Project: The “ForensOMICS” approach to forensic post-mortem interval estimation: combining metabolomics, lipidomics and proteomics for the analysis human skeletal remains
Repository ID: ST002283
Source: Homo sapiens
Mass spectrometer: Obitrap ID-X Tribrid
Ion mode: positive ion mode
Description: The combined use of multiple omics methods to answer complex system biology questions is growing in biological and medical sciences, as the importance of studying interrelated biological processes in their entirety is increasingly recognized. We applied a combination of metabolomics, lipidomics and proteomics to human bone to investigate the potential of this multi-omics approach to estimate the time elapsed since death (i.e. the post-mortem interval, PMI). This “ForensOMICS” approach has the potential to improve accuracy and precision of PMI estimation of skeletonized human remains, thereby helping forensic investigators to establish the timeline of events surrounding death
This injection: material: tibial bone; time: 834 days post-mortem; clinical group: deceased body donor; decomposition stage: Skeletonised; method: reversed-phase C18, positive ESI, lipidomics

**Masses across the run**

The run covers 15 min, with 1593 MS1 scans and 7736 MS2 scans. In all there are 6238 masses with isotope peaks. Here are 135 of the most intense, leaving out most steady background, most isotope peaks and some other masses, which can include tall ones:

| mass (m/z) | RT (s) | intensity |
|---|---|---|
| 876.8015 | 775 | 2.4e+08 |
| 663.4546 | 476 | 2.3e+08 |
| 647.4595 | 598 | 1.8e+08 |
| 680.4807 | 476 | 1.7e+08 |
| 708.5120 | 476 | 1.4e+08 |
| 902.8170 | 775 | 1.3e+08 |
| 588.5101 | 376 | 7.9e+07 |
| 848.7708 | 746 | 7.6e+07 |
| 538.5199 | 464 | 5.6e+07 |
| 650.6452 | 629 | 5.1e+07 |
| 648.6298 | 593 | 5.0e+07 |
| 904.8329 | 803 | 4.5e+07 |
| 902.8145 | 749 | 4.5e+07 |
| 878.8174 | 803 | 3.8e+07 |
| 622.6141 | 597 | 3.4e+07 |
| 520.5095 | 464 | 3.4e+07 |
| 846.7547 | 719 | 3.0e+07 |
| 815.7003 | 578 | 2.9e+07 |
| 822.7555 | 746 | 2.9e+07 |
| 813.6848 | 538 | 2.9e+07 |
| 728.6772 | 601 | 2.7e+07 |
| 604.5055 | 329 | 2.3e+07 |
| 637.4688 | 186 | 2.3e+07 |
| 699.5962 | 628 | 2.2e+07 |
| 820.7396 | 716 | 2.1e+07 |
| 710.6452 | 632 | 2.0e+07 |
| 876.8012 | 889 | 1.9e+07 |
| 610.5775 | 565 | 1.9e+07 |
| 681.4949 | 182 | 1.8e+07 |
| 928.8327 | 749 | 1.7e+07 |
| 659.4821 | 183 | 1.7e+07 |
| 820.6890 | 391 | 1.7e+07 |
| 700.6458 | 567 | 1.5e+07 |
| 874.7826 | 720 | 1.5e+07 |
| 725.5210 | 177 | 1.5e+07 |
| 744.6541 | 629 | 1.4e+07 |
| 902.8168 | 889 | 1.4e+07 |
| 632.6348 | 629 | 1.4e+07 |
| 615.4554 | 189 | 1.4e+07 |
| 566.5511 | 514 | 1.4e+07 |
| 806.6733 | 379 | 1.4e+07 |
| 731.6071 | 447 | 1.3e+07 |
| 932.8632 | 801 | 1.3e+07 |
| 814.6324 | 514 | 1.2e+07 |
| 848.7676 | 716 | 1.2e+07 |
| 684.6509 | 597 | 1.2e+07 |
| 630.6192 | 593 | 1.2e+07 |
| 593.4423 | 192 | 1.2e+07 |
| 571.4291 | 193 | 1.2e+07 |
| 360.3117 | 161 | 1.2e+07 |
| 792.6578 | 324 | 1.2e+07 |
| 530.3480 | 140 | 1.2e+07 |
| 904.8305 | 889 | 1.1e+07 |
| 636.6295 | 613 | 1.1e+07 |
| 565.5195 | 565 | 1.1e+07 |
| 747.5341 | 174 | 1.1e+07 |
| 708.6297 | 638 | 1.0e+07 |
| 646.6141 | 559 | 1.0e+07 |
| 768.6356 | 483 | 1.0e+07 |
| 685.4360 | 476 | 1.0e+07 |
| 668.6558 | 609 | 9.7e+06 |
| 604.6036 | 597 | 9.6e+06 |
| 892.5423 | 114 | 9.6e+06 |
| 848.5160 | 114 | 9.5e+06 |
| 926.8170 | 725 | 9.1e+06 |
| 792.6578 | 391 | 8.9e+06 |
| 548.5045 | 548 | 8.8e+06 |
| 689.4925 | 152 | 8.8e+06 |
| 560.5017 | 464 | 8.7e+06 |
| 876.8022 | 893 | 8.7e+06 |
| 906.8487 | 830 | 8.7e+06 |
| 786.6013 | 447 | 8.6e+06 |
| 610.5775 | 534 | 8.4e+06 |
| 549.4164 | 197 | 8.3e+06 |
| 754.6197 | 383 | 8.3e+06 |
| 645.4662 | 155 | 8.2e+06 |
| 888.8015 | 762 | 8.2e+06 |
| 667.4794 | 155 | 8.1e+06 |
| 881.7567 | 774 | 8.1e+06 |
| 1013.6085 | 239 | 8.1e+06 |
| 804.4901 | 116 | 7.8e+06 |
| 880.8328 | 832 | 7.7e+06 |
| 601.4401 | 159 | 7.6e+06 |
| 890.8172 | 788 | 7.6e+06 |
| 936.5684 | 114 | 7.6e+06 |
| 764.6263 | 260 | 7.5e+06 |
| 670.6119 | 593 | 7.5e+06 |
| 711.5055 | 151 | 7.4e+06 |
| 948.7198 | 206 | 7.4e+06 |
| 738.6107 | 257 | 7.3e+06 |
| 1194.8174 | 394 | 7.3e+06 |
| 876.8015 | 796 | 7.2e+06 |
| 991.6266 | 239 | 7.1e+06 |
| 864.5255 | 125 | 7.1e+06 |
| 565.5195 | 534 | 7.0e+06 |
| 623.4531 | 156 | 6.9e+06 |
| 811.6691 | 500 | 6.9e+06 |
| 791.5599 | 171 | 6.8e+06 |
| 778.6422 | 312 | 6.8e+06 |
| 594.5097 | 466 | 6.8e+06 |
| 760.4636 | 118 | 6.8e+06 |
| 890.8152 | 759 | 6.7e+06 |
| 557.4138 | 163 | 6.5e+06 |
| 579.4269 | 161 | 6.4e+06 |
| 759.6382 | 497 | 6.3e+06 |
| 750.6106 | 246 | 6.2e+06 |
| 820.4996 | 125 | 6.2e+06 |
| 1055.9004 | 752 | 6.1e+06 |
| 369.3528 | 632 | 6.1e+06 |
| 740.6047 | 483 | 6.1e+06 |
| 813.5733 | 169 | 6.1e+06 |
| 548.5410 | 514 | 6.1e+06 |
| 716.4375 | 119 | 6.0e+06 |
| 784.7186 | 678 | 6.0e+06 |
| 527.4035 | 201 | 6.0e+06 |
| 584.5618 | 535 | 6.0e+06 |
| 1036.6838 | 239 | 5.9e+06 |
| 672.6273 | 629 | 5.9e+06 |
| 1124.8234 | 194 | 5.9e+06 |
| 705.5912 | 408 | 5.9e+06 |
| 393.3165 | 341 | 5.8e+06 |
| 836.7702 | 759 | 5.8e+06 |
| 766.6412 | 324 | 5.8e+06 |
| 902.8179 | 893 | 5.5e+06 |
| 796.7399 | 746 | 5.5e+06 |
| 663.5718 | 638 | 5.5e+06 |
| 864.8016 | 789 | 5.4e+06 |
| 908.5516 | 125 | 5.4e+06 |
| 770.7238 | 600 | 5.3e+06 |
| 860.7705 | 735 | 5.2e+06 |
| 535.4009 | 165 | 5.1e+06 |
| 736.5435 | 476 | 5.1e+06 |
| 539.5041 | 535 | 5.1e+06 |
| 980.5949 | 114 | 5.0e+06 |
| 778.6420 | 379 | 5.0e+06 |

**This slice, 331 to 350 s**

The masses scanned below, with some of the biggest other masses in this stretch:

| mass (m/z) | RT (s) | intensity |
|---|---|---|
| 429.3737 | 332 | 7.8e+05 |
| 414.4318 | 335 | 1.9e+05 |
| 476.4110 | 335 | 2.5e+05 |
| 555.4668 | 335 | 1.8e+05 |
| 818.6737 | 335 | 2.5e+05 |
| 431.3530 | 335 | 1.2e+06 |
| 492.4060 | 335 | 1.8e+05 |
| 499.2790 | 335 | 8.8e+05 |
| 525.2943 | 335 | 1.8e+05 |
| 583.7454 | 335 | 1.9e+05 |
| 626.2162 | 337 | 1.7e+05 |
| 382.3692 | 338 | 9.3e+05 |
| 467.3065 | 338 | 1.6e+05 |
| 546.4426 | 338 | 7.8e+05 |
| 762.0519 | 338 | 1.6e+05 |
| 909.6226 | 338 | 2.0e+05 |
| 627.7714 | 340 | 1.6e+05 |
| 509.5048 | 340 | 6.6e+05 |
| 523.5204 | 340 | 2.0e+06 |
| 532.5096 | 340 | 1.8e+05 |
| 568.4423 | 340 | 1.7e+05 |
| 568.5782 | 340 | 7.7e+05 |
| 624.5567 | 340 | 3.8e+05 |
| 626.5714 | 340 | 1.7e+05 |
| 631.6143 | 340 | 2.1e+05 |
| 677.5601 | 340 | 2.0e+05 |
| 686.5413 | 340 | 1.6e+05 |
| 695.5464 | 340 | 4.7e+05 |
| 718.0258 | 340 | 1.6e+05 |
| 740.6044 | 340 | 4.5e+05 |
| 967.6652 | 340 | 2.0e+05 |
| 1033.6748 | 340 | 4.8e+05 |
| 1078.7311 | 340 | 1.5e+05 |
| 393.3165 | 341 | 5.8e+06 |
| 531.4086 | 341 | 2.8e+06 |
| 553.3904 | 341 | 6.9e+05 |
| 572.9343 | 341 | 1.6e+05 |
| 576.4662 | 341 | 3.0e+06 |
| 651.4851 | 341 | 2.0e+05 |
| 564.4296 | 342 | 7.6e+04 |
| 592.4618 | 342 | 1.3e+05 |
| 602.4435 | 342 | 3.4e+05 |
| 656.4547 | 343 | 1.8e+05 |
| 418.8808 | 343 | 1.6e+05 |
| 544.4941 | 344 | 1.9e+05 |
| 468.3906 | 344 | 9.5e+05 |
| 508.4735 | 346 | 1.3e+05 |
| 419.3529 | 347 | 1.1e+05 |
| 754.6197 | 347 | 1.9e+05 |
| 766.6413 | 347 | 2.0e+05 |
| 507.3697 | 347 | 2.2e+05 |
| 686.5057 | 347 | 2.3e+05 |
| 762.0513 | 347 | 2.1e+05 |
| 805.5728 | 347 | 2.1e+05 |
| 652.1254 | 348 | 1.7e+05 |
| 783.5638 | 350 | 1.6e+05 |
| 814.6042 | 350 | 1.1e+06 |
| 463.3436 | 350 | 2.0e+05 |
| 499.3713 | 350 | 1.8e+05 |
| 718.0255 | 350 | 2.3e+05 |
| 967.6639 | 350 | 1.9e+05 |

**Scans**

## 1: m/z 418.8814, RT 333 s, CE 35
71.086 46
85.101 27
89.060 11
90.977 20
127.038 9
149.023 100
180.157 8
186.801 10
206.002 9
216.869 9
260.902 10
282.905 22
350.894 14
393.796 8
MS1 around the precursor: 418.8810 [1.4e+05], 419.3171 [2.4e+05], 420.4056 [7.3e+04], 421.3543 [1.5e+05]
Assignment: Small ions: 127.038 C6H7O3+, 89.060 C4H9O2+, 85.101 C6H13+, 71.086 C5H11+. No formula scored well. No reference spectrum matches. The spectrum may be mixed.

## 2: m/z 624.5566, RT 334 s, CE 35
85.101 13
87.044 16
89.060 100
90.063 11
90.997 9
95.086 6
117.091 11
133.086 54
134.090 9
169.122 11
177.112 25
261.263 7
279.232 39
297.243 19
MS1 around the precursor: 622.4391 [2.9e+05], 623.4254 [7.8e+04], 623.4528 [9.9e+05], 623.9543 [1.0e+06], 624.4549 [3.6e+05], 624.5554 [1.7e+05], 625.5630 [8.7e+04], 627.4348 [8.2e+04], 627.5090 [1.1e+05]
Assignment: Small ions: 169.122 C10H17O2+, 117.091 C6H13O2+, 95.086 C7H11+, 89.060 C4H9O2+, 87.044 C4H7O2+, 85.101 C6H13+. Commonly read as 89.060 (polyethylene glycol unit), though other structures fit. No formula scored well. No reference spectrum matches. The spectrum may be mixed.

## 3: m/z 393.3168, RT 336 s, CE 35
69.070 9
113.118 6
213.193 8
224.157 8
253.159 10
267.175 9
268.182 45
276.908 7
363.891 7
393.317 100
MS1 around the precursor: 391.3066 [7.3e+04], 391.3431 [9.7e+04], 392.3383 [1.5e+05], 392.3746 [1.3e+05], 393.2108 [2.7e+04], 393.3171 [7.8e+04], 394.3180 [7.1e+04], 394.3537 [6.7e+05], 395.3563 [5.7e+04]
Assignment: Small ions: 69.070 C5H9+. No formula scored well. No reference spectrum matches.

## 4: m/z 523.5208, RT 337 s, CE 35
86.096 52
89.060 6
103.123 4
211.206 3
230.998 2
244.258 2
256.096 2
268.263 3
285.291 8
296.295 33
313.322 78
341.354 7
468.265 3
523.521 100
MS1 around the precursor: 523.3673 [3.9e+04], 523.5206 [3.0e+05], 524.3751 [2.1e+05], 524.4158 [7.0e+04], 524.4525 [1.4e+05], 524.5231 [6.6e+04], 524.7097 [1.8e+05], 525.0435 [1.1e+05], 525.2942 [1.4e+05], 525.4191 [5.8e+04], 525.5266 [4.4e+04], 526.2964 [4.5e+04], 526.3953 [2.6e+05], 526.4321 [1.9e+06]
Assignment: [M+H]+ of C33H66N2O2; a weak lead is N-[5-(tetradecanoylamino)pentyl]tetradecanamide, CCCCCCCCCCCCCC(=O)NCCCCCNC(=O)CCCCCCCCCCCCC or something close to it. Likely class: Fatty Acyls.
Annotated peaks: m/z 86.096 C5H12N+; m/z 103.123 C5H15N2+; m/z 285.291 C17H37N2O+; m/z 296.295 C19H38NO+; m/z 313.322 C19H41N2O+; m/z 523.521 C33H67N2O2+ (precursor)

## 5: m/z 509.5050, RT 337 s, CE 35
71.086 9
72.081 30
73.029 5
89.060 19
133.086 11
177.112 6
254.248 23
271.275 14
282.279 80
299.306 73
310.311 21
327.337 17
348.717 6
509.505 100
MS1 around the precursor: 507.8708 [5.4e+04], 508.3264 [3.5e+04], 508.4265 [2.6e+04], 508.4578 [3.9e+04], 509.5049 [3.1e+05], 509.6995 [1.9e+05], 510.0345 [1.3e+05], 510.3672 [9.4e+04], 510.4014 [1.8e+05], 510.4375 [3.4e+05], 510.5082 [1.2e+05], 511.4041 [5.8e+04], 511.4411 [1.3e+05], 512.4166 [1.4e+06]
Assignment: Best ion formula, uncertain: C32H65N2O2+. The call may need more than this one scan. The spectrum may be mixed.
Annotated peaks: m/z 71.086 C5H11+; m/z 72.081 C4H10N+; m/z 73.029 C3H5O2+; m/z 254.248 C16H32NO+; m/z 271.275 C16H35N2O+; m/z 282.279 C18H36NO+; m/z 299.306 C18H39N2O+; m/z 310.311 C20H40NO+ (C12H25NO lost); m/z 327.337 C20H43N2O+ (C12H22O lost); m/z 509.505 C32H65N2O2+ (precursor)
Ranked candidates for C32H64N2O2 [M+H]+: 38% N-[2-(tetradecanoylamino)ethyl]hexadecanamide, CCCCCCCCCCCCCCCC(=O)NCCNC(=O)CCCCCCCCCCCCC; 62% not listed

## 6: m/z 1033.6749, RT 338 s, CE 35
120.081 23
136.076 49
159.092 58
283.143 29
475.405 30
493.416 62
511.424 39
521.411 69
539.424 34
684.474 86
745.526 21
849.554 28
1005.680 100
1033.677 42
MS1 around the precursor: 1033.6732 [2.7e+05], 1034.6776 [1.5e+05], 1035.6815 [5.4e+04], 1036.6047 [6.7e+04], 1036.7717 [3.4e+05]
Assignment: Precursor loses CO to 1005.680. Small ions: 159.092 C10H11N2+, 136.076 C8H10NO+, 120.081 C8H10N+. Commonly read as 159.092 (tryptophan immonium), 136.076 (tyrosine immonium), 120.081 (phenylalanine immonium), though other structures fit. No formula scored well. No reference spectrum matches.

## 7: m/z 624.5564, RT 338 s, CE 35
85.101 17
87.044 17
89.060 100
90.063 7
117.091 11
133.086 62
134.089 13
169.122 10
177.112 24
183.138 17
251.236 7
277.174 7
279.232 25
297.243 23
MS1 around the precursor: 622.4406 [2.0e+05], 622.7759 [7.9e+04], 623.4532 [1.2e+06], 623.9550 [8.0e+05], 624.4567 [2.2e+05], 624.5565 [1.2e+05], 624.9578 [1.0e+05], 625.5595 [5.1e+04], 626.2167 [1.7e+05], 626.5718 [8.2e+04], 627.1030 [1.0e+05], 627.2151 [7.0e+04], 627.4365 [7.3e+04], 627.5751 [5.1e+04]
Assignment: Small ions: 169.122 C10H17O2+, 117.091 C6H13O2+, 89.060 C4H9O2+, 87.044 C4H7O2+, 85.101 C6H13+. Commonly read as 89.060 (polyethylene glycol unit), though other structures fit. No formula scored well. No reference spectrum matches. The spectrum may be mixed.

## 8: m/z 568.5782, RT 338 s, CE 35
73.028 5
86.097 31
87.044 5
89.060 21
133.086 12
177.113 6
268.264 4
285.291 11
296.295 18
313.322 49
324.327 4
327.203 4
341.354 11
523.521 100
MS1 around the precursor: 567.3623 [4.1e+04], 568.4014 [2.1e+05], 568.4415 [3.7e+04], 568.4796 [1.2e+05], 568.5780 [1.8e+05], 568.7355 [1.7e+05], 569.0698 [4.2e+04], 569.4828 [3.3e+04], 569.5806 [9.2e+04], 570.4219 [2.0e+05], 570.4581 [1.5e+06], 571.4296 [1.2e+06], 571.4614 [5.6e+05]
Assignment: Precursor loses C2H7N to 523.521. Small ions: 89.060 C4H9O2+, 86.097 C5H12N+, 73.028 C3H5O2+. Commonly read as 89.060 (polyethylene glycol unit), 86.097 (leucine or isoleucine immonium), though other structures fit. No formula scored well. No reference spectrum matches. The spectrum may be mixed.

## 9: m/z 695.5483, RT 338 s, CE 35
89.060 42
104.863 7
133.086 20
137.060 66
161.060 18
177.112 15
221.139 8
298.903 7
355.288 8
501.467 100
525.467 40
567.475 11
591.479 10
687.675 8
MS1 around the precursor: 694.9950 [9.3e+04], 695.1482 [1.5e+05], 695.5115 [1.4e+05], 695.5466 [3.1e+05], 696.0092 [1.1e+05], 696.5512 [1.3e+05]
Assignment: Small ions: 89.060 C4H9O2+. Commonly read as 89.060 (polyethylene glycol unit), though other structures fit. No formula scored well. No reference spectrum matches. The spectrum may be mixed.

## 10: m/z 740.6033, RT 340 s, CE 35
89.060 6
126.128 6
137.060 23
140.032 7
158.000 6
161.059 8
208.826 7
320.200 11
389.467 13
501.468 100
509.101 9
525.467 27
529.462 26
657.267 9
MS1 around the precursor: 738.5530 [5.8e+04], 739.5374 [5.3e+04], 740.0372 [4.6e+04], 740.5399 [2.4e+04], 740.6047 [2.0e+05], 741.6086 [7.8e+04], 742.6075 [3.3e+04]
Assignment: Small ions: 137.060 C8H9O2+, 89.060 C4H9O2+. No formula scored well. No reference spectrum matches.

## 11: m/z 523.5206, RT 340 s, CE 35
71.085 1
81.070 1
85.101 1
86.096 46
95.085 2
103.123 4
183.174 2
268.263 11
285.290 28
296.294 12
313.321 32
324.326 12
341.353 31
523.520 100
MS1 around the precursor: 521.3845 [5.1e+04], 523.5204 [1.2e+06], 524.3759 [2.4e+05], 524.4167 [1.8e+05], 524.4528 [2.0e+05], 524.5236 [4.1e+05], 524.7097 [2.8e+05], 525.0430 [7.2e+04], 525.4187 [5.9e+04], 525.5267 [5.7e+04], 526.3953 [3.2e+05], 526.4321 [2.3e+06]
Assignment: [M+H]+ of C33H66N2O2; a weak lead is N-[5-(tetradecanoylamino)pentyl]tetradecanamide, CCCCCCCCCCCCCC(=O)NCCCCCNC(=O)CCCCCCCCCCCCC or something close to it. Likely class: Fatty Acyls.
Annotated peaks: m/z 86.096 C5H12N+; m/z 95.085 C7H11+; m/z 103.123 C5H15N2+; m/z 268.263 C17H34NO+; m/z 285.290 C17H37N2O+; m/z 296.294 C19H38NO+; m/z 313.321 C19H41N2O+; m/z 324.326 C21H42NO+ (C12H25NO lost); m/z 341.353 C21H45N2O+ (C12H22O lost); m/z 523.520 C33H67N2O2+ (precursor)

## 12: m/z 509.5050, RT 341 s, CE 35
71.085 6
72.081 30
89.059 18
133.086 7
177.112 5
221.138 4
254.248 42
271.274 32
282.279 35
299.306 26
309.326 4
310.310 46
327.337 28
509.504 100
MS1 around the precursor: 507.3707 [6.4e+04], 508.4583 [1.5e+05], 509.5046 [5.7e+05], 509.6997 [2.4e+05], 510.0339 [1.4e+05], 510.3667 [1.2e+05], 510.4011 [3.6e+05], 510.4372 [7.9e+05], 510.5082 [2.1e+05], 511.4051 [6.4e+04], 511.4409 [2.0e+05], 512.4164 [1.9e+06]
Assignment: Best ion formula, uncertain: C32H65N2O2+. The call may need more than this one scan.
Annotated peaks: m/z 71.085 C5H11+; m/z 72.081 C4H10N+; m/z 254.248 C16H32NO+; m/z 271.274 C16H35N2O+; m/z 282.279 C18H36NO+; m/z 299.306 C18H39N2O+; m/z 309.326 C20H41N2+; m/z 310.310 C20H40NO+ (C12H25NO lost); m/z 327.337 C20H43N2O+ (C12H22O lost); m/z 509.504 C32H65N2O2+ (precursor)
Ranked candidates for C32H64N2O2 [M+H]+: 38% N-[2-(tetradecanoylamino)ethyl]hexadecanamide, CCCCCCCCCCCCCCCC(=O)NCCNC(=O)CCCCCCCCCCCCC; 62% not listed

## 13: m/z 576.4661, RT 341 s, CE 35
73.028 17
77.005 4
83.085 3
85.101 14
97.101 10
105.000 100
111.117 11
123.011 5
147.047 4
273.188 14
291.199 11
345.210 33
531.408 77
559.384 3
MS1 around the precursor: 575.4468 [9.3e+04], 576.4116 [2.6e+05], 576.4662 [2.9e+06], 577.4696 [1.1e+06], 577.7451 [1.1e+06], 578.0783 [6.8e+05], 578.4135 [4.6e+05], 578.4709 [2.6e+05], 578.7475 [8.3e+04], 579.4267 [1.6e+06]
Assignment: Ion C32H66NO5S+, likely [M+NH4]+ of C32H62O5S; structure open. Likely class: Carboxylic acids and derivatives.
Annotated peaks: m/z 73.028 C3H5O2+; m/z 85.101 C6H13+; m/z 97.101 C7H13+; m/z 105.000 C3H5O2S+; m/z 111.117 C8H15+; m/z 123.011 C3H7O3S+; m/z 273.188 C15H29O2S+; m/z 291.199 C15H31O3S+; m/z 531.408 C30H59O5S+ (C2H7N lost)

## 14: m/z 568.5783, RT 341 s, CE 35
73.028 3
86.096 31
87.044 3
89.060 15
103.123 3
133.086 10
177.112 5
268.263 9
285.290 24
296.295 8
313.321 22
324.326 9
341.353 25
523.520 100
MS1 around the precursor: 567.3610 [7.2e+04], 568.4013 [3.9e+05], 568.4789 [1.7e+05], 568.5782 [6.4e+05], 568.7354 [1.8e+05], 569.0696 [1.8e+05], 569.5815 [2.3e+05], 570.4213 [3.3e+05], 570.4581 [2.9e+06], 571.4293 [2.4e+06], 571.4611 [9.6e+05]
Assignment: Precursor loses C2H7N to 523.520. Small ions: 89.060 C4H9O2+, 86.096 C5H12N+. Commonly read as 86.096 (leucine or isoleucine immonium), though other structures fit. Candidate ion formulas, none certain: C35H74N3O2+ 0.33. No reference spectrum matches. The spectrum may be mixed.

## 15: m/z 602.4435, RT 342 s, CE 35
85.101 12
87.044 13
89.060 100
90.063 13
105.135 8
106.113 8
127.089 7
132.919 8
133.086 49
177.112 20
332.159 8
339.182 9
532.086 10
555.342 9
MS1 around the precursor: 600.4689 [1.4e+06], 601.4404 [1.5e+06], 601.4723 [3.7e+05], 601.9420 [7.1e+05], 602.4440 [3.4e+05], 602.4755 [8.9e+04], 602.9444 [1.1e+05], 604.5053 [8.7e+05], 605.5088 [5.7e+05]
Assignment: Small ions: 89.060 C4H9O2+, 87.044 C4H7O2+, 85.101 C6H13+. Commonly read as 89.060 (polyethylene glycol unit), though other structures fit. No formula scored well. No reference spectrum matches. The spectrum may be mixed.

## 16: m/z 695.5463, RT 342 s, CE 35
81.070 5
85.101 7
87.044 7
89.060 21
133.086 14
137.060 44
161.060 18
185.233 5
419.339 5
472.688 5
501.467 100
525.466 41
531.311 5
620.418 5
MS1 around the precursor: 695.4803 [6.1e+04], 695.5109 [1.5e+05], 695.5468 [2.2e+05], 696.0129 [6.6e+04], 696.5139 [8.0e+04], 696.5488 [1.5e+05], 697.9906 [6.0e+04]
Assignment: Small ions: 89.060 C4H9O2+, 87.044 C4H7O2+, 85.101 C6H13+, 81.070 C6H9+. Commonly read as 89.060 (polyethylene glycol unit), though other structures fit. No formula scored well. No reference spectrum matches. The spectrum may be mixed.

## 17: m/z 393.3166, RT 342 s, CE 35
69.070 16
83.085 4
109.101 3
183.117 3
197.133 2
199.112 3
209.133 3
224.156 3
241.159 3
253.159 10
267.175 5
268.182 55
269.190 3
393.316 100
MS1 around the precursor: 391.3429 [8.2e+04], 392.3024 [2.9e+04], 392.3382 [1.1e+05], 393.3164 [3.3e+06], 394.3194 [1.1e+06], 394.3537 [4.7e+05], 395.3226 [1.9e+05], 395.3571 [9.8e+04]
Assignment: Tentatively Ergosta-4,6,8(14),22-tetraen-3-one, CC(C)C(C)C=CC(C)C1CCC2=C3C=CC4=CC(=O)CCC4(C)C3CCC21C (C28H40O, [M+H]+).
Annotated peaks: m/z 69.070 C5H9+; m/z 83.085 C6H11+; m/z 109.101 C8H13+; m/z 183.117 C14H15+; m/z 197.133 C15H17+ (C13H24O lost); m/z 199.112 C14H15O+ (C14H26 lost); m/z 209.133 C16H17+ (C12H24O lost); m/z 241.159 C17H21O+ (C11H20 lost); m/z 253.159 C18H21O+ (C10H20 lost); m/z 267.175 C19H23O+ (C9H18 lost); m/z 268.182 C19H24O+•; m/z 269.190 C19H25O+ (C9H16 lost); m/z 393.316 C28H41O+ (precursor)
Ranked candidates for C28H40O [M+H]+: 67% Ergosta-4,6,8(14),22-tetraen-3-one, CC(C)C(C)C=CC(C)C1CCC2=C3C=CC4=CC(=O)CCC4(C)C3CCC21C; 33% not listed

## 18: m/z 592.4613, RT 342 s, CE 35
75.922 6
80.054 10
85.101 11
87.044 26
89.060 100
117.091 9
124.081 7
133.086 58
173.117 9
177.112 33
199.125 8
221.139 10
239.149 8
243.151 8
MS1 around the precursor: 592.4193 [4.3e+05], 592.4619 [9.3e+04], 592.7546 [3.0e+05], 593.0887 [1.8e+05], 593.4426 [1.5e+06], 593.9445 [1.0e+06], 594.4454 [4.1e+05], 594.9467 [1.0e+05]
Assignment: Small ions: 117.091 C6H13O2+, 89.060 C4H9O2+, 87.044 C4H7O2+, 85.101 C6H13+. Commonly read as 89.060 (polyethylene glycol unit), though other structures fit. No formula scored well. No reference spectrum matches. The spectrum may be mixed.

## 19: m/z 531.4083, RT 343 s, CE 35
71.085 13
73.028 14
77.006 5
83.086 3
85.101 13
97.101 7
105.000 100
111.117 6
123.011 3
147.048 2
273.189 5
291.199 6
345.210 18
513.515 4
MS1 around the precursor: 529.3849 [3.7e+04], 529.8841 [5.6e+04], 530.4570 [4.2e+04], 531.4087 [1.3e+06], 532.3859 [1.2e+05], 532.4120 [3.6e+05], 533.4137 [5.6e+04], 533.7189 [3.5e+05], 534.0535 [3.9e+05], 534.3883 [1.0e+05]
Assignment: Elutes with scan 13, whose fragments include this mass, so it may be a piece broken off in the ion source. Without that clue: [M+H]+ of C30H58O5S; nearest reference CCCCCCCCCCCCOC(=O)CCSCCC(=O)OCCCCCCC(O)CCCCC, or a close isomer. Branching and double-bond position are not determined by this spectrum.
Annotated peaks: m/z 71.085 C5H11+; m/z 73.028 C3H5O2+; m/z 77.006 C2H5OS+; m/z 83.086 C6H11+; m/z 85.101 C6H13+; m/z 97.101 C7H13+; m/z 105.000 C3H5O2S+; m/z 111.117 C8H15+; m/z 123.011 C3H7O3S+; m/z 273.189 C15H29O2S+; m/z 291.199 C15H31O3S+; m/z 345.210 C18H33O4S+ (C12H26O lost)

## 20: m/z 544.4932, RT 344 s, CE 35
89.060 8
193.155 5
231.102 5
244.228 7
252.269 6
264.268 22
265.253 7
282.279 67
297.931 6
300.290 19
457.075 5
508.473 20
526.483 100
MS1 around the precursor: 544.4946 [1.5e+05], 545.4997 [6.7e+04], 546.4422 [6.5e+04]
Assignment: Tentatively the lipid Cer 32:0;O4 (C32H65NO5, [M+H]+).
Annotated peaks: m/z 244.228 C14H30NO2+; m/z 252.269 C17H34N+; m/z 264.268 C18H34N+; m/z 265.253 C18H33O+; m/z 282.279 C18H36NO+; m/z 300.290 C18H38NO2+; m/z 508.473 C32H62NO3+ (2 H2O lost); m/z 526.483 C32H64NO4+ (H2O lost)

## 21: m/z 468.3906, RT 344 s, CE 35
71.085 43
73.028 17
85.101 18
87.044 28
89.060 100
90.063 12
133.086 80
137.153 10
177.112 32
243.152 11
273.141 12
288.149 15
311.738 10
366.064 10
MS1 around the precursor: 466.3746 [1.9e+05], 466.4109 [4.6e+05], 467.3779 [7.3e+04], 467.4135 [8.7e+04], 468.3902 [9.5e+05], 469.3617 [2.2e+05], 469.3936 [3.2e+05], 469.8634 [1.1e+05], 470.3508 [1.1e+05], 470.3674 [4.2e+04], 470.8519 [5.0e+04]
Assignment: Ion C24H54NO7+, likely [M+NH4]+ of C24H50O7; structure open.
Annotated peaks: m/z 71.085 C5H11+; m/z 73.028 C3H5O2+; m/z 85.101 C6H13+; m/z 87.044 C4H7O2+
Ranked candidates for C24H50O7 [M+NH4]+: 30% Hexaethylene glycol monododecyl ether, CCCCCCCCCCCCOCCOCCOCCOCCOCCOCCO; 70% not listed

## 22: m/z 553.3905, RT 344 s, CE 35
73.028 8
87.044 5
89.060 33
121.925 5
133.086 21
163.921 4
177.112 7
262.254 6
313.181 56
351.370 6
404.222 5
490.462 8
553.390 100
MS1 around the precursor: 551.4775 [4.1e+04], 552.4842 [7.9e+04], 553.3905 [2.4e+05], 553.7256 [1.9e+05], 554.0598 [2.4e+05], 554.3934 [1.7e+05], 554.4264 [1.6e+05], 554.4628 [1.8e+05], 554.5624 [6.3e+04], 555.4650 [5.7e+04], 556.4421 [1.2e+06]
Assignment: Elutes with scan 19, and together they fit one molecule, C30H58O5S, as [M+H]+ there and [M+Na]+ here. Going by this scan only: Small ions: 89.060 C4H9O2+, 87.044 C4H7O2+, 73.028 C3H5O2+. Commonly read as 89.060 (polyethylene glycol unit), though other structures fit. No formula scored well. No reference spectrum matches.

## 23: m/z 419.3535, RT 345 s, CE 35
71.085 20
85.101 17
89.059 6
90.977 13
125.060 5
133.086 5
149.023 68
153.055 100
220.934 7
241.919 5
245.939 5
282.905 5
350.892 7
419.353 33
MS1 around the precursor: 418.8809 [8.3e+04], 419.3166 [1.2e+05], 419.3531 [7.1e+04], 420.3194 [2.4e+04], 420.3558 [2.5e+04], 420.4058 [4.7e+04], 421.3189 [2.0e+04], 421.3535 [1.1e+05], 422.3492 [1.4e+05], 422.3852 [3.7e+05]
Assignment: Ion C27H47O3+, likely [M+H]+ of C27H46O3; structure open. This scan alone may not settle the call. The spectrum may be mixed.
Annotated peaks: m/z 71.085 C5H11+; m/z 85.101 C6H13+; m/z 125.060 C7H9O2+; m/z 153.055 C8H9O3+; m/z 419.353 C27H47O3+ (precursor)
Ranked candidates for C27H46O3 [M+H]+: 7% CCCCCCCCCCCCCCCCCCCCC1=CC(=O)C=C(OC)C1=O (in silico); 3% COc1c(O)cc(O)cc1CCC(C)CCCC(C)CCCC(C)CCC=C(C)C; 90% not listed

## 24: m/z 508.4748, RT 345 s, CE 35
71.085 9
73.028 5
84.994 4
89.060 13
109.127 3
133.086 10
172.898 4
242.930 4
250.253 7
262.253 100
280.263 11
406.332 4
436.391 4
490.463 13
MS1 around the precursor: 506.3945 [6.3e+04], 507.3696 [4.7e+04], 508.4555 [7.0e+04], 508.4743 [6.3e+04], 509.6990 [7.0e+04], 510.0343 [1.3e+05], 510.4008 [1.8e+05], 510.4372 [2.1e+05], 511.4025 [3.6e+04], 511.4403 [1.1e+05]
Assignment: Ion C32H62NO3+, likely [M+H]+ of C32H61NO3; structure open.
Annotated peaks: m/z 71.085 C5H11+; m/z 73.028 C3H5O2+; m/z 250.253 C17H32N+; m/z 262.253 C18H32N+; m/z 280.263 C18H34NO+; m/z 490.463 C32H60NO2+ (H2O lost)

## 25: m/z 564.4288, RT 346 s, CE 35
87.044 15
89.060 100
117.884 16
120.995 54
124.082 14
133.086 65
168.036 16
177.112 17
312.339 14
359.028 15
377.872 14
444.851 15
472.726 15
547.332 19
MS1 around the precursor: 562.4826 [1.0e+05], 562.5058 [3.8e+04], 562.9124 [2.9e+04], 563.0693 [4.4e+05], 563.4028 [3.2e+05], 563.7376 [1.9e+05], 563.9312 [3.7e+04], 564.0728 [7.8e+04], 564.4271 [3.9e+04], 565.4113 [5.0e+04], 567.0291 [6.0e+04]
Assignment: [M+NH4]+ of C30H58O6S; a weak lead is Propanoic acid, 3,3'-sulfonylbis-, didodecyl ester, CCCCCCCCCCCCOC(=O)CCS(=O)(=O)CCC(=O)OCCCCCCCCCCCC or something close to it. Likely class: Carboxylic acids and derivatives. This scan alone may not settle the call. The spectrum may be mixed.
Annotated peaks: m/z 87.044 C4H7O2+; m/z 120.995 C3H5O3S+

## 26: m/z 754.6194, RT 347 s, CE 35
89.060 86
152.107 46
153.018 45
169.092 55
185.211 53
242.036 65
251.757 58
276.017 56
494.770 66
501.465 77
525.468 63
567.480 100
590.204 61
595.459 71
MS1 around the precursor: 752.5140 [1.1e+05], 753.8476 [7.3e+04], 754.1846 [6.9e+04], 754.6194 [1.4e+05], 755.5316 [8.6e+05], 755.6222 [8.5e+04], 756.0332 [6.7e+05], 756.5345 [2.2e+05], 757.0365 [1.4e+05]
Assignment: Small ions: 152.107 C9H14NO+, 89.060 C4H9O2+. Commonly read as 89.060 (polyethylene glycol unit), though other structures fit. No formula scored well. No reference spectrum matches.

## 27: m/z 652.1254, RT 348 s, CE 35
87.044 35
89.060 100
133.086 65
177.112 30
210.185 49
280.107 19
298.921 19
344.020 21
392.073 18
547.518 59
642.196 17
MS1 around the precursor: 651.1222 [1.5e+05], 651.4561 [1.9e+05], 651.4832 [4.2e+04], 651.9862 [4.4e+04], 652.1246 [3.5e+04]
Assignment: Small ions: 89.060 C4H9O2+, 87.044 C4H7O2+. Commonly read as 89.060 (polyethylene glycol unit), though other structures fit. No formula scored well. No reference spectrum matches. The spectrum may be mixed.

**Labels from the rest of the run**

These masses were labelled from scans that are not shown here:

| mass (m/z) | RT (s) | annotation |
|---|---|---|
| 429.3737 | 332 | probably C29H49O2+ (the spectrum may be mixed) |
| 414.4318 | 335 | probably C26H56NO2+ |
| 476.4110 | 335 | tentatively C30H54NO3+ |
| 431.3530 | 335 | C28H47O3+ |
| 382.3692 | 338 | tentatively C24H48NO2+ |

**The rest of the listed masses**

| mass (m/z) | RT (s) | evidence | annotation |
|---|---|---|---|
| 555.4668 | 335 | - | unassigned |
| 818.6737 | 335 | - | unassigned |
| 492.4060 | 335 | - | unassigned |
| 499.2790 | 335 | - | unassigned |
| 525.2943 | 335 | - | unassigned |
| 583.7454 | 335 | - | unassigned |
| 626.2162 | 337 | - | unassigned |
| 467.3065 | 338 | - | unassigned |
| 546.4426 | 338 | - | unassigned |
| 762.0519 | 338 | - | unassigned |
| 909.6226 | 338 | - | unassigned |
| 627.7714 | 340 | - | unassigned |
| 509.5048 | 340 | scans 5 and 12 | tentatively C32H65N2O2+ (the spectrum may be mixed) |
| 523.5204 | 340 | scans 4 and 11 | tentatively N-[5-(tetradecanoylamino)pentyl]tetradecanamide or an isomer, C33H66N2O2 [M+H]+ |
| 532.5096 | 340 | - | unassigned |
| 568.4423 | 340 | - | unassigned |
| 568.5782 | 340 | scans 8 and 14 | unassigned |
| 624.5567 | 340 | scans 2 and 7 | unassigned |
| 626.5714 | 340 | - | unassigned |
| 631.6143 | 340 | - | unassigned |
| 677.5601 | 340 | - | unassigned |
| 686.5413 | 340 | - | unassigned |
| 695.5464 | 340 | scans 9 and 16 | unassigned |
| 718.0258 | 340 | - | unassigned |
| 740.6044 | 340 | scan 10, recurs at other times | unassigned (perhaps background, or a peak's tail) |
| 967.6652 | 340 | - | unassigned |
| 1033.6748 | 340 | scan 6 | unassigned |
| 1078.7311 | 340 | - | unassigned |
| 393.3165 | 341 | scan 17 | tentatively Ergosta-4,6,8(14),22-tetraen-3-one, C28H40O [M+H]+ |
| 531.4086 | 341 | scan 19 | tentatively CCCCCCCCCCCCOC(=O)CCSCCC(=O)OCCCCCCC(O)CCCCC or an isomer, C30H58O5S [M+H]+, usually a lab contaminant |
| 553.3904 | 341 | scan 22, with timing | probably [M+Na]+ of the molecule that gives 531.4086 (tentatively CCCCCCCCCCCCOC(=O)CCSCCC(=O)OCCCCCCC(O)CCCCC or an isomer), usually a lab contaminant |
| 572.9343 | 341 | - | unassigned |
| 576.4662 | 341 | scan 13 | probably C32H62O5S [M+NH4]+ |
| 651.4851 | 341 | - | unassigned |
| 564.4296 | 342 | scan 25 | tentatively Propanoic acid, 3,3'-sulfonylbis-, didodecyl ester or an isomer, C30H58O6S [M+NH4]+ (the spectrum may be mixed), usually a lab contaminant |
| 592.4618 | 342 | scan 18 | unassigned |
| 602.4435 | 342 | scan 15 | unassigned |
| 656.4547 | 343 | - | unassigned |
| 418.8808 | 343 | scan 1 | unassigned |
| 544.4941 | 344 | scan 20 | tentatively Cer 32:0;O4, C32H65NO5 [M+H]+ |
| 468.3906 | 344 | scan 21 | probably C24H50O7 [M+NH4]+ |
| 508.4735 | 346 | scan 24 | probably C32H61NO3 [M+H]+ |
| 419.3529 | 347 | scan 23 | probably C27H46O3 [M+H]+ (the spectrum may be mixed) |
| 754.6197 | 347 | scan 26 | unassigned |
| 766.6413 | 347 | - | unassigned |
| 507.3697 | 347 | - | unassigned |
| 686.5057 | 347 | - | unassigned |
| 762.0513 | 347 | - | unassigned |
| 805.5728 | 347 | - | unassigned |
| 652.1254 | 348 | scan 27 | unassigned |
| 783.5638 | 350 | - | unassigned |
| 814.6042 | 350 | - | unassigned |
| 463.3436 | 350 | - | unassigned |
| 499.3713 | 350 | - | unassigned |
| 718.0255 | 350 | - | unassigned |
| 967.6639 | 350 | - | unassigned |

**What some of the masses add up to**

- At 341 s, 2 masses probably come from one molecule, tentatively CCCCCCCCCCCCOC(=O)CCSCCC(=O)OCCCCCCC(O)CCCCC or an isomer (C30H58O5S), usually a lab contaminant: 531.4086 [M+H]+ and 553.3904 [M+Na]+.